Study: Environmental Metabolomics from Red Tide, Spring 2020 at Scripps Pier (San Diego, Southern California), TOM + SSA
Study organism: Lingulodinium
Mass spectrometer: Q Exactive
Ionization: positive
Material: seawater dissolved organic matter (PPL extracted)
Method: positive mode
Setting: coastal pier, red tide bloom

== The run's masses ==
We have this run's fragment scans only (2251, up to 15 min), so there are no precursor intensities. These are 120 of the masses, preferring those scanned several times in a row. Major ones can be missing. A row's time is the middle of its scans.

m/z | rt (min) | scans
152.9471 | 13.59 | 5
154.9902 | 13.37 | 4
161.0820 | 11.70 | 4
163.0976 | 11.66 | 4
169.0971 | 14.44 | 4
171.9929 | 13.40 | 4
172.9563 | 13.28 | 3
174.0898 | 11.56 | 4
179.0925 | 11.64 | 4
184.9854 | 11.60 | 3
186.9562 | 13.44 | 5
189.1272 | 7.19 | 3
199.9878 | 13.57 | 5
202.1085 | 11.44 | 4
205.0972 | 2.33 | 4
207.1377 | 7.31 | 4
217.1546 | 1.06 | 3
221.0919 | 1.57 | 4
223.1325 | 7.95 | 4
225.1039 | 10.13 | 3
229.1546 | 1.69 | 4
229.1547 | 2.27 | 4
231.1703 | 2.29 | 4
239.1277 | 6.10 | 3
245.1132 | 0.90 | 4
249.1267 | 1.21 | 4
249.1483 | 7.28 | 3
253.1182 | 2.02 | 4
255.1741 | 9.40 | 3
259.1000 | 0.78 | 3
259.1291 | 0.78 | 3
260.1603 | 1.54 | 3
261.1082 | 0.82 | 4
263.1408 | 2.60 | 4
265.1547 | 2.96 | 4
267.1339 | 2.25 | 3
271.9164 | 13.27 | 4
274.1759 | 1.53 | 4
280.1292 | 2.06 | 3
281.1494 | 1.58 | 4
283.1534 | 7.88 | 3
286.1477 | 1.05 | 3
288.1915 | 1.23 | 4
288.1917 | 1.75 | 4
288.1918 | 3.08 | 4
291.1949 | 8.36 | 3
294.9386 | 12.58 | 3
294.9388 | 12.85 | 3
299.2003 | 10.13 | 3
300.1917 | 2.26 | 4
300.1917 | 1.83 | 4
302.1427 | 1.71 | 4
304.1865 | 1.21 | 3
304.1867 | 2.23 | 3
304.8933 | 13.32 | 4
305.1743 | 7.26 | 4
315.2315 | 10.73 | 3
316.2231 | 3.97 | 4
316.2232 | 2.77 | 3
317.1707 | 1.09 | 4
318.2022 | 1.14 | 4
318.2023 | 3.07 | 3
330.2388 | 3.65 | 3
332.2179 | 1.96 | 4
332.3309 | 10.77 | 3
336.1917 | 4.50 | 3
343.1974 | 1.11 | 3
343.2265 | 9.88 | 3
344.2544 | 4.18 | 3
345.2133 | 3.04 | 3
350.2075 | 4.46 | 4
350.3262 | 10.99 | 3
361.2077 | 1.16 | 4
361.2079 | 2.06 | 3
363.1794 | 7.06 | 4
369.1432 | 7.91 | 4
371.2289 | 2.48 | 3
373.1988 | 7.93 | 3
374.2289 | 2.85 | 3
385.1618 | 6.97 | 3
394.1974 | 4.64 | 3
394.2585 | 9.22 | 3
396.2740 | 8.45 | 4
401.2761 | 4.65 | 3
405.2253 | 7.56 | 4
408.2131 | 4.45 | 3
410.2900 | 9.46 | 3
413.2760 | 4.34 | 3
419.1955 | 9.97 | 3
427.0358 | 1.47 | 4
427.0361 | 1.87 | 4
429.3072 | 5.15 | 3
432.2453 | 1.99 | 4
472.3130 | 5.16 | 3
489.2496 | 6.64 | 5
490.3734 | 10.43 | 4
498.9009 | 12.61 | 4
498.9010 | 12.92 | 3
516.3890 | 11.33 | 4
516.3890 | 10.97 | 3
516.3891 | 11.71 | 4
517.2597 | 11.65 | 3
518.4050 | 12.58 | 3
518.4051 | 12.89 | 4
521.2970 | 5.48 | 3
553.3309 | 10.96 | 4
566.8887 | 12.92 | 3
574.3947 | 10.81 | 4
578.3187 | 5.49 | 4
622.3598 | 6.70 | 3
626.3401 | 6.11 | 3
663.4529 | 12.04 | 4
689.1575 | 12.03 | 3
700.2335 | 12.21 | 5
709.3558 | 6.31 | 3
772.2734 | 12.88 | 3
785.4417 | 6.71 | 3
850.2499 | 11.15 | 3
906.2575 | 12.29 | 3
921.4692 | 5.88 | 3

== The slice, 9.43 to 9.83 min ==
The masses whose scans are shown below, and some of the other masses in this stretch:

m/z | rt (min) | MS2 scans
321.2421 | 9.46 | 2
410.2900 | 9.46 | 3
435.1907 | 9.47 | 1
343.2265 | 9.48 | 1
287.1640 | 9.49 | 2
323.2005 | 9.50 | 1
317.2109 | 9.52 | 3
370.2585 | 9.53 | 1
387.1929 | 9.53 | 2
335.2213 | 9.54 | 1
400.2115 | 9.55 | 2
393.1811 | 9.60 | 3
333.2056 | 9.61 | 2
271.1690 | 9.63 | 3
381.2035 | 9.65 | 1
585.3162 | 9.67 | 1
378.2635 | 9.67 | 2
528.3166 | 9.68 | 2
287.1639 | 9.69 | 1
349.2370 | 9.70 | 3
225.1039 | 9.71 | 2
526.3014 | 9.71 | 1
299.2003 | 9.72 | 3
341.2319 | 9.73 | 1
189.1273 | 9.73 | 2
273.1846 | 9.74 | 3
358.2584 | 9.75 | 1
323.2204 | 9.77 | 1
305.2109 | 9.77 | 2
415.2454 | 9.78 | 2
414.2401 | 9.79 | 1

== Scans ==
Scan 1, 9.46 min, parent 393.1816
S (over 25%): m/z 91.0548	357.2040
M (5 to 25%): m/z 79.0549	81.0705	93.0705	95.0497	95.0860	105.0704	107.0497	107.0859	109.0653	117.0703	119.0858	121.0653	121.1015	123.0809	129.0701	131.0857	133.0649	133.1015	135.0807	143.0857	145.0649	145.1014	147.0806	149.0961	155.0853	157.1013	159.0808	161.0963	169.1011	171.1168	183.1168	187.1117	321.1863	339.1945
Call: By mass alone: 171.1168 C13H15+, 169.1011 C13H13+, 157.1013 C12H13+, 155.0853 C12H11+, 149.0961 C10H13O+, 145.1014 C11H13+, 143.0857 C11H11+, 135.0807 C9H11O+, 133.1015 C10H13+, 131.0857 C10H11+, 129.0701 C10H9+, 123.0809 C8H11O+, 121.1015 C9H13+, 121.0653 C8H9O+, 119.0858 C9H11+, 117.0703 C9H9+, 109.0653 C7H9O+, 107.0859 C8H11+, 107.0497 C7H7O+, 105.0704 C8H9+, 95.0860 C7H11+, 95.0497 C6H7O+, 93.0705 C7H9+, 91.0548 C7H7+, 81.0705 C6H9+, 79.0549 C6H7+. Often a marker: 91.0548 (benzyl or tropylium); isomers are possible.

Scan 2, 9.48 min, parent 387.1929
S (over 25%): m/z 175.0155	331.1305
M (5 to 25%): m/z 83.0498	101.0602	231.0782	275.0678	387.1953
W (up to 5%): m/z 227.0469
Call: Tentative composition C21H27N2O5+.

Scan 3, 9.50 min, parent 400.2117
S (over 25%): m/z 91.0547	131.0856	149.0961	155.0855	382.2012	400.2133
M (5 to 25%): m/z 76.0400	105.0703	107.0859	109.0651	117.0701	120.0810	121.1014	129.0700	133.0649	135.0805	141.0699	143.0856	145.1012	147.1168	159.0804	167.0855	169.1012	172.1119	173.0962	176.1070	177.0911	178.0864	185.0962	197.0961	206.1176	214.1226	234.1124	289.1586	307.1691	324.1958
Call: The ion is C23H30NO5+. Confidence 0.99.
Peaks: 76.0400 C2H6NO2+ | 91.0547 C7H7+ | 105.0703 C8H9+ | 107.0859 C8H11+ | 109.0651 C7H9O+ | 117.0701 C9H9+ | 121.1014 C9H13+ | 129.0700 C10H9+ | 131.0856 C10H11+ | 133.0649 C9H9O+ | 135.0805 C9H11O+ | 141.0699 C11H9+ | 143.0856 C11H11+ | 145.1012 C11H13+ | 147.1168 C11H15+ | 149.0961 C10H13O+ | 155.0855 C12H11+ | 159.0804 C11H11O+ | 167.0855 C13H11+ | 169.1012 C13H13+ | 172.1119 C12H14N+ | 173.0962 C12H13O+ | 176.1070 C11H14NO+ | 177.0911 C11H13O2+ | 178.0864 C10H12NO2+ | 185.0962 C13H13O+ | 197.0961 C14H13O+ | 206.1176 C12H16NO2+ | 214.1226 C14H16NO+ | 234.1124 C13H16NO3+ | 289.1586 C21H21O+ | 307.1691 C21H23O2+ (loss of C2H7NO3) | 324.1958 C21H26NO2+ (loss of C2H4O3) | 382.2012 C23H28NO4+ (loss of H2O) | 400.2133 C23H30NO5+ (precursor)

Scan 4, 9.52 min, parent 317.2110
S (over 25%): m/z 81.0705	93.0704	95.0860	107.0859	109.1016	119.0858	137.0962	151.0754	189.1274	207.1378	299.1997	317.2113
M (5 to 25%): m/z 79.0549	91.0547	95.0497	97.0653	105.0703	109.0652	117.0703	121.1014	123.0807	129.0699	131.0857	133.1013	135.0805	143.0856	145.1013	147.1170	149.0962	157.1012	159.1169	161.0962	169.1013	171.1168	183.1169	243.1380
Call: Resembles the [M+H-H2O]+ spectrum of FA 18:4+1O (CCC=CCC1C(=O)C=CC1CCCCCCCC(=O)O, m/z 275.2006); the precursor differs by +C2H2O. Ion formula C20H29O3+. Treat the relationship as a lead only.
Peaks: 79.0549 C6H7+ | 81.0705 C6H9+ | 91.0547 C7H7+ | 93.0704 C7H9+ | 95.0497 C6H7O+ | 95.0860 C7H11+ | 105.0703 C8H9+ | 107.0859 C8H11+ | 109.0652 C7H9O+ | 109.1016 C8H13+ | 117.0703 C9H9+ | 119.0858 C9H11+ | 121.1014 C9H13+ | 123.0807 C8H11O+ | 129.0699 C10H9+ | 131.0857 C10H11+ | 133.1013 C10H13+ | 135.0805 C9H11O+ | 137.0962 C9H13O+ | 143.0856 C11H11+ | 145.1013 C11H13+ | 147.1170 C11H15+ | 149.0962 C10H13O+ | 151.0754 C9H11O2+ | 157.1012 C12H13+ | 159.1169 C12H15+ | 161.0962 C11H13O+ | 171.1168 C13H15+ | 189.1274 C13H17O+ | 207.1378 C13H19O2+ | 243.1380 C16H19O2+ (loss of C4H10O) | 317.2113 C20H29O3+ (precursor)

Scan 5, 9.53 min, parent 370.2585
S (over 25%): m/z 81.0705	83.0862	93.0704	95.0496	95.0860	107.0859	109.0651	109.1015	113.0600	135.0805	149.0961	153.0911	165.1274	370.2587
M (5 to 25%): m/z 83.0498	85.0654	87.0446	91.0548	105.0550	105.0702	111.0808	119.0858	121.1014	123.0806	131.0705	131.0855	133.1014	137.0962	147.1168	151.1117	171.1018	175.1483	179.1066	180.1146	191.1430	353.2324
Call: C20H36NO5+; most likely C20H32O5 as [M+NH4]+. No structure assigned. Confidence 0.95.
Peaks: 81.0705 C6H9+ | 83.0498 C5H7O+ | 83.0862 C6H11+ | 85.0654 C5H9O+ | 87.0446 C4H7O2+ | 91.0548 C7H7+ | 93.0704 C7H9+ | 95.0496 C6H7O+ | 95.0860 C7H11+ | 105.0550 C4H9O3+ | 105.0702 C8H9+ | 107.0859 C8H11+ | 109.0651 C7H9O+ | 109.1015 C8H13+ | 111.0808 C7H11O+ | 113.0600 C6H9O2+ | 119.0858 C9H11+ | 121.1014 C9H13+ | 123.0806 C8H11O+ | 131.0705 C6H11O3+ | 131.0855 C10H11+ | 133.1014 C10H13+ | 135.0805 C9H11O+ | 137.0962 C9H13O+ | 147.1168 C11H15+ | 149.0961 C10H13O+ | 151.1117 C10H15O+ | 153.0911 C9H13O2+ | 165.1274 C11H17O+ | 171.1018 C9H15O3+ | 175.1483 C13H19+ | 179.1066 C11H15O2+ | 180.1146 C11H16O2+• | 191.1430 C13H19O+ | 353.2324 C20H33O5+ (loss of NH3) | 370.2587 C20H36NO5+ (precursor)

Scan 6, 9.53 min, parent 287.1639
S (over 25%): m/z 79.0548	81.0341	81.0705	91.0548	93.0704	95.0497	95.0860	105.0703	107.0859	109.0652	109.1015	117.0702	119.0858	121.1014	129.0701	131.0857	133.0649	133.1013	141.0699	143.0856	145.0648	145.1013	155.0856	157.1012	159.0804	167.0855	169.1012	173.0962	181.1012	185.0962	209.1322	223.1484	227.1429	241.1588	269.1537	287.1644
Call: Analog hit: prostaglandin J2 | CCCCCC(O)C=CC1=C(C=CCCCCC(=O)O)CCC1=O | [M+H-H2O]+ | delta -30.0470 | -C2H6. That gives C18H23O3+. The formula is firmer than the structure.
Peaks: 79.0548 C6H7+ | 81.0705 C6H9+ | 91.0548 C7H7+ | 93.0704 C7H9+ | 95.0497 C6H7O+ | 95.0860 C7H11+ | 105.0703 C8H9+ | 109.1015 C8H13+ | 117.0702 C9H9+ | 119.0858 C9H11+ | 129.0701 C10H9+ | 131.0857 C10H11+ | 133.0649 C9H9O+ | 141.0699 C11H9+ | 143.0856 C11H11+ | 145.0648 C10H9O+ | 145.1013 C11H13+ | 155.0856 C12H11+ | 157.1012 C12H13+ | 159.0804 C11H11O+ | 167.0855 C13H11+ | 169.1012 C13H13+ | 173.0962 C12H13O+ | 185.0962 C13H13O+ | 209.1322 C16H17+ (loss of C2H6O3) | 223.1484 C17H19+ (loss of CH2O2 + H2O) | 241.1588 C17H21O+ (loss of CH2O2) | 269.1537 C18H21O2+ (loss of H2O) | 287.1644 C18H23O3+ (precursor)

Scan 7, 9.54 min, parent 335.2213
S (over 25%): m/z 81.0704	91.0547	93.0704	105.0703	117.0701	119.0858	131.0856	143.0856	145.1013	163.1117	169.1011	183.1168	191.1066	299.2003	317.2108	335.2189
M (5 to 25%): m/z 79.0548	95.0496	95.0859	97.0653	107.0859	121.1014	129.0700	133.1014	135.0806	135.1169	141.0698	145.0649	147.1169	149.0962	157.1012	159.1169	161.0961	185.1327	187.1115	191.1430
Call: Elutes with scan 5, and the two masses fit one molecule, C20H32O5, as [M+NH4]+ there and [M+H-H2O]+ here. So this ion is probably C20H31O4+.
Peaks: 79.0548 C6H7+ | 81.0704 C6H9+ | 91.0547 C7H7+ | 93.0704 C7H9+ | 95.0496 C6H7O+ | 95.0859 C7H11+ | 97.0653 C6H9O+ | 105.0703 C8H9+ | 107.0859 C8H11+ | 117.0701 C9H9+ | 119.0858 C9H11+ | 121.1014 C9H13+ | 129.0700 C10H9+ | 131.0856 C10H11+ | 133.1014 C10H13+ | 135.0806 C9H11O+ | 135.1169 C10H15+ | 141.0698 C11H9+ | 143.0856 C11H11+ | 145.0649 C10H9O+ | 145.1013 C11H13+ | 147.1169 C11H15+ | 149.0962 C10H13O+ | 157.1012 C12H13+ | 159.1169 C12H15+ | 161.0961 C11H13O+ | 163.1117 C11H15O+ | 169.1011 C13H13+ | 183.1168 C14H15+ | 185.1327 C14H17+ | 187.1115 C13H15O+ | 191.1066 C12H15O2+ | 191.1430 C13H19O+ | 299.2003 C20H27O2+ (loss of 2 H2O) | 317.2108 C20H29O3+ (loss of H2O) | 335.2189 C20H31O4+ (precursor)

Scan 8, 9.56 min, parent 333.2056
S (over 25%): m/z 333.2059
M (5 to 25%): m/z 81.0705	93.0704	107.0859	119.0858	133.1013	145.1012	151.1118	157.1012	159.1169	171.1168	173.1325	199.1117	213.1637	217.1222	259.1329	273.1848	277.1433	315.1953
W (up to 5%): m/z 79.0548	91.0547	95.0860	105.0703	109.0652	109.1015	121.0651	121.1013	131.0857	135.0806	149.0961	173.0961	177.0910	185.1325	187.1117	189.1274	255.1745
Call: The ion is C20H29O4+. Confidence 1.00.
Peaks: 79.0548 C6H7+ | 81.0705 C6H9+ | 91.0547 C7H7+ | 93.0704 C7H9+ | 95.0860 C7H11+ | 105.0703 C8H9+ | 107.0859 C8H11+ | 109.0652 C7H9O+ | 109.1015 C8H13+ | 119.0858 C9H11+ | 121.0651 C8H9O+ | 121.1013 C9H13+ | 131.0857 C10H11+ | 133.1013 C10H13+ | 135.0806 C9H11O+ | 145.1012 C11H13+ | 149.0961 C10H13O+ | 151.1118 C10H15O+ | 157.1012 C12H13+ | 159.1169 C12H15+ | 171.1168 C13H15+ | 173.0961 C12H13O+ | 173.1325 C13H17+ | 177.0910 C11H13O2+ | 185.1325 C14H17+ | 187.1117 C13H15O+ | 189.1274 C13H17O+ | 199.1117 C14H15O+ | 213.1637 C16H21+ | 217.1222 C14H17O2+ | 255.1745 C18H23O+ (loss of C2H6O3) | 259.1329 C16H19O3+ (loss of C4H10O) | 273.1848 C18H25O2+ (loss of C2H4O2) | 277.1433 C16H21O4+ (loss of C4H8) | 315.1953 C20H27O3+ (loss of H2O) | 333.2059 C20H29O4+ (precursor)

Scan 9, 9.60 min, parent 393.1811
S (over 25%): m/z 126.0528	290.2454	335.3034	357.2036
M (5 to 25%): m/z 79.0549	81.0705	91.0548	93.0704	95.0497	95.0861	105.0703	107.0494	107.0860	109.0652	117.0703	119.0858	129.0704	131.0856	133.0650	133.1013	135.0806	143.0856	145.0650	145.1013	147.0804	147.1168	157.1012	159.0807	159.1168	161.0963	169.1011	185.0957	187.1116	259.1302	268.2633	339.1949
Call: By mass alone: 169.1011 C13H13+, 159.1168 C12H15+, 157.1012 C12H13+, 147.1168 C11H15+, 145.1013 C11H13+, 143.0856 C11H11+, 135.0806 C9H11O+, 133.1013 C10H13+, 131.0856 C10H11+, 129.0704 C10H9+, 119.0858 C9H11+, 117.0703 C9H9+, 109.0652 C7H9O+, 107.0860 C8H11+, 107.0494 C7H7O+, 105.0703 C8H9+, 95.0861 C7H11+, 95.0497 C6H7O+, 93.0704 C7H9+, 91.0548 C7H7+, 81.0705 C6H9+, 79.0549 C6H7+. Often a marker: 91.0548 (benzyl or tropylium); isomers are possible.

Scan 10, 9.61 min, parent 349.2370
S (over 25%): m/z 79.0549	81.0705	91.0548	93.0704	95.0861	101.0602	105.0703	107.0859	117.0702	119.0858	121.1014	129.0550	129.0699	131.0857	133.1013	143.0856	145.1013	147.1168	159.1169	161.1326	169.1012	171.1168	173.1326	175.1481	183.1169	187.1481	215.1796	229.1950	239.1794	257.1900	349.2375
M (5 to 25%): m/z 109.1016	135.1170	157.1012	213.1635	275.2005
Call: Level 3: related to the [M+H]+ ion of Dihydrotestosterone, CC12CCC3C(CCC4CC(=O)CCC43C)C1CCC2O, with +C2H2O2 (+58.0055 Da). Formula C21H32O4, [M+H]+. Treat the relationship as a lead only.
Peaks: 79.0549 C6H7+ | 81.0705 C6H9+ | 91.0548 C7H7+ | 93.0704 C7H9+ | 95.0861 C7H11+ | 105.0703 C8H9+ | 107.0859 C8H11+ | 109.1016 C8H13+ | 117.0702 C9H9+ | 119.0858 C9H11+ | 121.1014 C9H13+ | 129.0550 C6H9O3+ | 129.0699 C10H9+ | 131.0857 C10H11+ | 133.1013 C10H13+ | 135.1170 C10H15+ | 143.0856 C11H11+ | 145.1013 C11H13+ | 147.1168 C11H15+ | 157.1012 C12H13+ | 159.1169 C12H15+ | 161.1326 C12H17+ | 171.1168 C13H15+ | 173.1326 C13H17+ | 175.1481 C13H19+ | 187.1481 C14H19+ | 213.1635 C16H21+ | 215.1796 C16H23+ | 229.1950 C17H25+ | 349.2375 C21H33O4+ (precursor)

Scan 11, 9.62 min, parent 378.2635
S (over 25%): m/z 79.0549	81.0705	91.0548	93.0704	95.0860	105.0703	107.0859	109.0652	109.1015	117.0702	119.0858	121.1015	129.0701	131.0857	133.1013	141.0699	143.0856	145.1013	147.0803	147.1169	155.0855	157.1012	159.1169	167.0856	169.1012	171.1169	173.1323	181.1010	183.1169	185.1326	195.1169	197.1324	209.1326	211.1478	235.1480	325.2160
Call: C22H36NO4+; most likely C22H32O4 as [M+NH4]+. No structure assigned. Confidence 0.95.
Structure candidates for C22H32O4 [M+NH4]+, most likely first: Iloprost, CC#CCC(C)C(O)C=CC1C(O)CC2CC(=CCCCC(=O)O)CC21 47% | not listed 53%
Peaks: 79.0549 C6H7+ | 81.0705 C6H9+ | 91.0548 C7H7+ | 93.0704 C7H9+ | 95.0860 C7H11+ | 105.0703 C8H9+ | 107.0859 C8H11+ | 109.0652 C7H9O+ | 109.1015 C8H13+ | 117.0702 C9H9+ | 119.0858 C9H11+ | 121.1015 C9H13+ | 129.0701 C10H9+ | 131.0857 C10H11+ | 133.1013 C10H13+ | 141.0699 C11H9+ | 143.0856 C11H11+ | 145.1013 C11H13+ | 147.0803 C10H11O+ | 147.1169 C11H15+ | 155.0855 C12H11+ | 157.1012 C12H13+ | 159.1169 C12H15+ | 167.0856 C13H11+ | 169.1012 C13H13+ | 171.1169 C13H15+ | 173.1323 C13H17+ | 181.1010 C14H13+ | 183.1169 C14H15+ | 185.1326 C14H17+ | 195.1169 C15H15+ | 197.1324 C15H17+ | 325.2160 C22H29O2+ (loss of 2 H2O + NH3)

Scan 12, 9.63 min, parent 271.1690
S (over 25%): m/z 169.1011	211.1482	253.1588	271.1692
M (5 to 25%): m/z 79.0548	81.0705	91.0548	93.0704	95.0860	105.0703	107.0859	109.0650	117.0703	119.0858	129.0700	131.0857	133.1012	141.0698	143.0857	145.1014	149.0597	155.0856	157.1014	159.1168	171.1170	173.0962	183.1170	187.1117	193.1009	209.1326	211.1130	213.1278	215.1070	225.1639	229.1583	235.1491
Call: The ion is C18H23O2+. Confidence 1.00.
Peaks: 79.0548 C6H7+ | 81.0705 C6H9+ | 91.0548 C7H7+ | 93.0704 C7H9+ | 95.0860 C7H11+ | 105.0703 C8H9+ | 107.0859 C8H11+ | 109.0650 C7H9O+ | 117.0703 C9H9+ | 119.0858 C9H11+ | 129.0700 C10H9+ | 131.0857 C10H11+ | 133.1012 C10H13+ | 141.0698 C11H9+ | 143.0857 C11H11+ | 145.1014 C11H13+ | 149.0597 C9H9O2+ | 155.0856 C12H11+ | 157.1014 C12H13+ | 159.1168 C12H15+ | 169.1011 C13H13+ | 171.1170 C13H15+ | 173.0962 C12H13O+ (loss of C6H10O) | 183.1170 C14H15+ (loss of C4H8O2) | 187.1117 C13H15O+ (loss of C5H8O) | 193.1009 C15H13+ | 209.1326 C16H17+ (loss of C2H6O2) | 211.1130 C15H15O+ (loss of C3H8O) | 211.1482 C16H19+ (loss of C2H4O2) | 213.1278 C15H17O+ (loss of C3H6O) | 215.1070 C14H15O2+ (loss of C4H8) | 225.1639 C17H21+ (loss of CH2O2) | 229.1583 C16H21O+ (loss of C2H2O) | 235.1491 C18H19+ (loss of 2 H2O) | 253.1588 C18H21O+ (loss of H2O) | 271.1692 C18H23O2+ (precursor)

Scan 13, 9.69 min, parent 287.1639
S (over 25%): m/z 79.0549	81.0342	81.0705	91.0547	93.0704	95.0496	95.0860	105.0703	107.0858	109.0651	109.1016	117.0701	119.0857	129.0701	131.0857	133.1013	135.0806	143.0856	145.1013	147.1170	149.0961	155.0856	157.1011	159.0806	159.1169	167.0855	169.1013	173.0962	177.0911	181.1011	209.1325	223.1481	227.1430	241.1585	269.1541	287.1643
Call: The ion is C18H23O3+. Confidence 1.00.
Peaks: 79.0549 C6H7+ | 81.0342 C5H5O+ | 81.0705 C6H9+ | 91.0547 C7H7+ | 93.0704 C7H9+ | 95.0496 C6H7O+ | 95.0860 C7H11+ | 105.0703 C8H9+ | 107.0858 C8H11+ | 109.0651 C7H9O+ | 109.1016 C8H13+ | 117.0701 C9H9+ | 119.0857 C9H11+ | 129.0701 C10H9+ | 131.0857 C10H11+ | 133.1013 C10H13+ | 135.0806 C9H11O+ | 143.0856 C11H11+ | 145.1013 C11H13+ | 147.1170 C11H15+ | 149.0961 C10H13O+ | 155.0856 C12H11+ | 157.1011 C12H13+ | 159.0806 C11H11O+ | 159.1169 C12H15+ | 167.0855 C13H11+ | 169.1013 C13H13+ | 173.0962 C12H13O+ | 177.0911 C11H13O2+ | 181.1011 C14H13+ | 209.1325 C16H17+ (loss of C2H6O3) | 223.1481 C17H19+ (loss of CH2O2 + H2O) | 227.1430 C16H19O+ (loss of C2H4O2) | 241.1585 C17H21O+ (loss of CH2O2) | 269.1541 C18H21O2+ (loss of H2O) | 287.1643 C18H23O3+ (precursor)

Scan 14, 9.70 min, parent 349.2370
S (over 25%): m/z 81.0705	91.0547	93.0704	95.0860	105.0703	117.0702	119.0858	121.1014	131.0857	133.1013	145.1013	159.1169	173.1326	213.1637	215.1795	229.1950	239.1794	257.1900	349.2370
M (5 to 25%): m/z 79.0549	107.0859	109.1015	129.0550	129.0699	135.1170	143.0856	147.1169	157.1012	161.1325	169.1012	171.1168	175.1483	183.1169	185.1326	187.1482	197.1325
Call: The ion is C21H33O4+. Confidence 1.00.
Peaks: 79.0549 C6H7+ | 81.0705 C6H9+ | 91.0547 C7H7+ | 93.0704 C7H9+ | 95.0860 C7H11+ | 105.0703 C8H9+ | 107.0859 C8H11+ | 109.1015 C8H13+ | 117.0702 C9H9+ | 119.0858 C9H11+ | 121.1014 C9H13+ | 129.0550 C6H9O3+ | 129.0699 C10H9+ | 131.0857 C10H11+ | 133.1013 C10H13+ | 135.1170 C10H15+ | 143.0856 C11H11+ | 145.1013 C11H13+ | 147.1169 C11H15+ | 157.1012 C12H13+ | 159.1169 C12H15+ | 161.1325 C12H17+ | 169.1012 C13H13+ | 171.1168 C13H15+ | 173.1326 C13H17+ | 175.1483 C13H19+ | 183.1169 C14H15+ | 185.1326 C14H17+ | 187.1482 C14H19+ | 213.1637 C16H21+ | 215.1795 C16H23+ | 229.1950 C17H25+ | 239.1794 C18H23+ | 257.1900 C18H25O+ (loss of C3H8O3) | 349.2370 C21H33O4+ (precursor)

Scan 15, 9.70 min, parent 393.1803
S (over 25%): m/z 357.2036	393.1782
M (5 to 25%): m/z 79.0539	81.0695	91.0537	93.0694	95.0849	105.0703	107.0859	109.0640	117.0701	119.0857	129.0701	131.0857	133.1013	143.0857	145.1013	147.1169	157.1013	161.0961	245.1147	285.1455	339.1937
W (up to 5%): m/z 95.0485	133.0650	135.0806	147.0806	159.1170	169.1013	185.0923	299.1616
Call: Losses from the precursor: HCl to 357.2036. By mass alone: 157.1013 C12H13+, 147.1169 C11H15+, 145.1013 C11H13+, 143.0857 C11H11+, 133.1013 C10H13+, 131.0857 C10H11+, 129.0701 C10H9+, 119.0857 C9H11+, 117.0701 C9H9+, 107.0859 C8H11+, 105.0703 C8H9+, 91.0537 C7H7+, 81.0695 C6H9+, 79.0539 C6H7+.

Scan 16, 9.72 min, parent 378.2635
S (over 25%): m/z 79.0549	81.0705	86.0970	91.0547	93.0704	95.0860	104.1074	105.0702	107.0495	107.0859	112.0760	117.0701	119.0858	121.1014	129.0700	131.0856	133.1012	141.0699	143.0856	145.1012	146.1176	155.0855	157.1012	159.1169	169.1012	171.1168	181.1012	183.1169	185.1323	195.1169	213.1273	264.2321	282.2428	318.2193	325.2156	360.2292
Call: The ion is C22H36NO4+. Confidence 1.00.
Peaks: 79.0549 C6H7+ | 81.0705 C6H9+ | 91.0547 C7H7+ | 93.0704 C7H9+ | 95.0860 C7H11+ | 105.0702 C8H9+ | 107.0495 C7H7O+ | 107.0859 C8H11+ | 117.0701 C9H9+ | 119.0858 C9H11+ | 121.1014 C9H13+ | 129.0700 C10H9+ | 131.0856 C10H11+ | 133.1012 C10H13+ | 141.0699 C11H9+ | 143.0856 C11H11+ | 145.1012 C11H13+ | 155.0855 C12H11+ | 157.1012 C12H13+ | 159.1169 C12H15+ | 169.1012 C13H13+ | 171.1168 C13H15+ | 181.1012 C14H13+ | 183.1169 C14H15+ | 185.1323 C14H17+ | 195.1169 C15H15+ | 264.2321 C17H30NO+ | 282.2428 C17H32NO2+ (loss of C5H4O2) | 318.2193 C20H30O3+• | 325.2156 C22H29O2+ (loss of 2 H2O + NH3) | 360.2292 C22H32O4+•

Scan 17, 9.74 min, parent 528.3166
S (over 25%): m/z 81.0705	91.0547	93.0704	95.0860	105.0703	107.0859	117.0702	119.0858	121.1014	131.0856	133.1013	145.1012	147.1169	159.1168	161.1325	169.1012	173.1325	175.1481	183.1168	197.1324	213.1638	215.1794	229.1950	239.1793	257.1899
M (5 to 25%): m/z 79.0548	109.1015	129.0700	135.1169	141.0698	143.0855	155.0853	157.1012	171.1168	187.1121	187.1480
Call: Tentative composition C27H46NO9+. Confidence 0.60.
Peaks: 79.0548 C6H7+ | 81.0705 C6H9+ | 91.0547 C7H7+ | 93.0704 C7H9+ | 95.0860 C7H11+ | 105.0703 C8H9+ | 107.0859 C8H11+ | 109.1015 C8H13+ | 117.0702 C9H9+ | 119.0858 C9H11+ | 121.1014 C9H13+ | 129.0700 C10H9+ | 131.0856 C10H11+ | 133.1013 C10H13+ | 135.1169 C10H15+ | 141.0698 C11H9+ | 143.0855 C11H11+ | 145.1012 C11H13+ | 147.1169 C11H15+ | 155.0853 C12H11+ | 157.1012 C12H13+ | 159.1168 C12H15+ | 161.1325 C12H17+ | 169.1012 C13H13+ | 171.1168 C13H15+ | 173.1325 C13H17+ | 175.1481 C13H19+ | 183.1168 C14H15+ | 187.1121 C13H15O+ | 187.1480 C14H19+ | 197.1324 C15H17+ | 213.1638 C16H21+ | 215.1794 C16H23+ | 229.1950 C17H25+ | 239.1793 C18H23+ | 257.1899 C18H25O+

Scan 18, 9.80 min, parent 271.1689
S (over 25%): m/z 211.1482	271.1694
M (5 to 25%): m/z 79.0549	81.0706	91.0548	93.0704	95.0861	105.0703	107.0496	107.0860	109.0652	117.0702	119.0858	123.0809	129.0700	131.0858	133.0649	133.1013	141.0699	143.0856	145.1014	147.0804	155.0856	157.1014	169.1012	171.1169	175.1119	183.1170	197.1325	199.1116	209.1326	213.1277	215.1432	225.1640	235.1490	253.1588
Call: The ion is C18H23O2+. Confidence 1.00.
Peaks: 79.0549 C6H7+ | 81.0706 C6H9+ | 91.0548 C7H7+ | 93.0704 C7H9+ | 95.0861 C7H11+ | 105.0703 C8H9+ | 107.0496 C7H7O+ | 107.0860 C8H11+ | 109.0652 C7H9O+ | 117.0702 C9H9+ | 119.0858 C9H11+ | 123.0809 C8H11O+ | 129.0700 C10H9+ | 131.0858 C10H11+ | 133.0649 C9H9O+ | 133.1013 C10H13+ | 141.0699 C11H9+ | 143.0856 C11H11+ | 145.1014 C11H13+ | 147.0804 C10H11O+ | 155.0856 C12H11+ | 157.1014 C12H13+ | 169.1012 C13H13+ | 171.1169 C13H15+ | 175.1119 C12H15O+ (loss of C6H8O) | 183.1170 C14H15+ (loss of C4H8O2) | 197.1325 C15H17+ (loss of C3H6O2) | 199.1116 C14H15O+ (loss of C4H8O) | 209.1326 C16H17+ (loss of C2H6O2) | 211.1482 C16H19+ (loss of C2H4O2) | 213.1277 C15H17O+ (loss of C3H6O) | 215.1432 C15H19O+ (loss of C3H4O) | 225.1640 C17H21+ (loss of CH2O2) | 235.1490 C18H19+ (loss of 2 H2O) | 253.1588 C18H21O+ (loss of H2O) | 271.1694 C18H23O2+ (precursor)

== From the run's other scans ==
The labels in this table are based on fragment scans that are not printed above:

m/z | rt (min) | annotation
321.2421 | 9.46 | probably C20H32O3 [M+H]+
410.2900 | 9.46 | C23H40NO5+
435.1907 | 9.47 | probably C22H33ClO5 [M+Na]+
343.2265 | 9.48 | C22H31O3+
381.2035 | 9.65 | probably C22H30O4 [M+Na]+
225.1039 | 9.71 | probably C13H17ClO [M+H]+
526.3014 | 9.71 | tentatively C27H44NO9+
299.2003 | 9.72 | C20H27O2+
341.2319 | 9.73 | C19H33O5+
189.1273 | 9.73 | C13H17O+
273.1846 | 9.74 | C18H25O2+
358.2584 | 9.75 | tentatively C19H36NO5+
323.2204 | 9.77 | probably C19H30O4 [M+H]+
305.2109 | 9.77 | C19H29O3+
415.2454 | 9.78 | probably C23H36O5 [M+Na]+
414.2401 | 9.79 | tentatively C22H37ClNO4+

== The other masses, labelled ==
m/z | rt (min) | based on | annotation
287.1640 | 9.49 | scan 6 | C18H23O3+
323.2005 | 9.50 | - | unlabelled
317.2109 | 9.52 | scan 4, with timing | probably [M+H-H2O]+ of the molecule that gives 335.2213 (C20H30O4)
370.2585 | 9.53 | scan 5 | probably C20H32O5 [M+NH4]+
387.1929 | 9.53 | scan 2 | tentatively C21H27N2O5+
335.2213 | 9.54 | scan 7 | probably C20H30O4 [M+H]+
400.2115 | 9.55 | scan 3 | C23H30NO5+
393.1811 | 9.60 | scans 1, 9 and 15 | unlabelled
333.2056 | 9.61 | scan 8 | C20H29O4+
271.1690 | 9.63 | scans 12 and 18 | C18H23O2+
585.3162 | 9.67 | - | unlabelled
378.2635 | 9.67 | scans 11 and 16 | probably C22H32O4 [M+NH4]+
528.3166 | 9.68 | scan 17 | tentatively C27H46NO9+
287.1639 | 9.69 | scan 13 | C18H23O3+
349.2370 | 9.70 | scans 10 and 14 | probably C21H32O4 [M+H]+

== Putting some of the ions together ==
- At 9.54 min, 2 masses probably come from one molecule, C20H30O4: 335.2213 [M+H]+ and 317.2109 [M+H-H2O]+.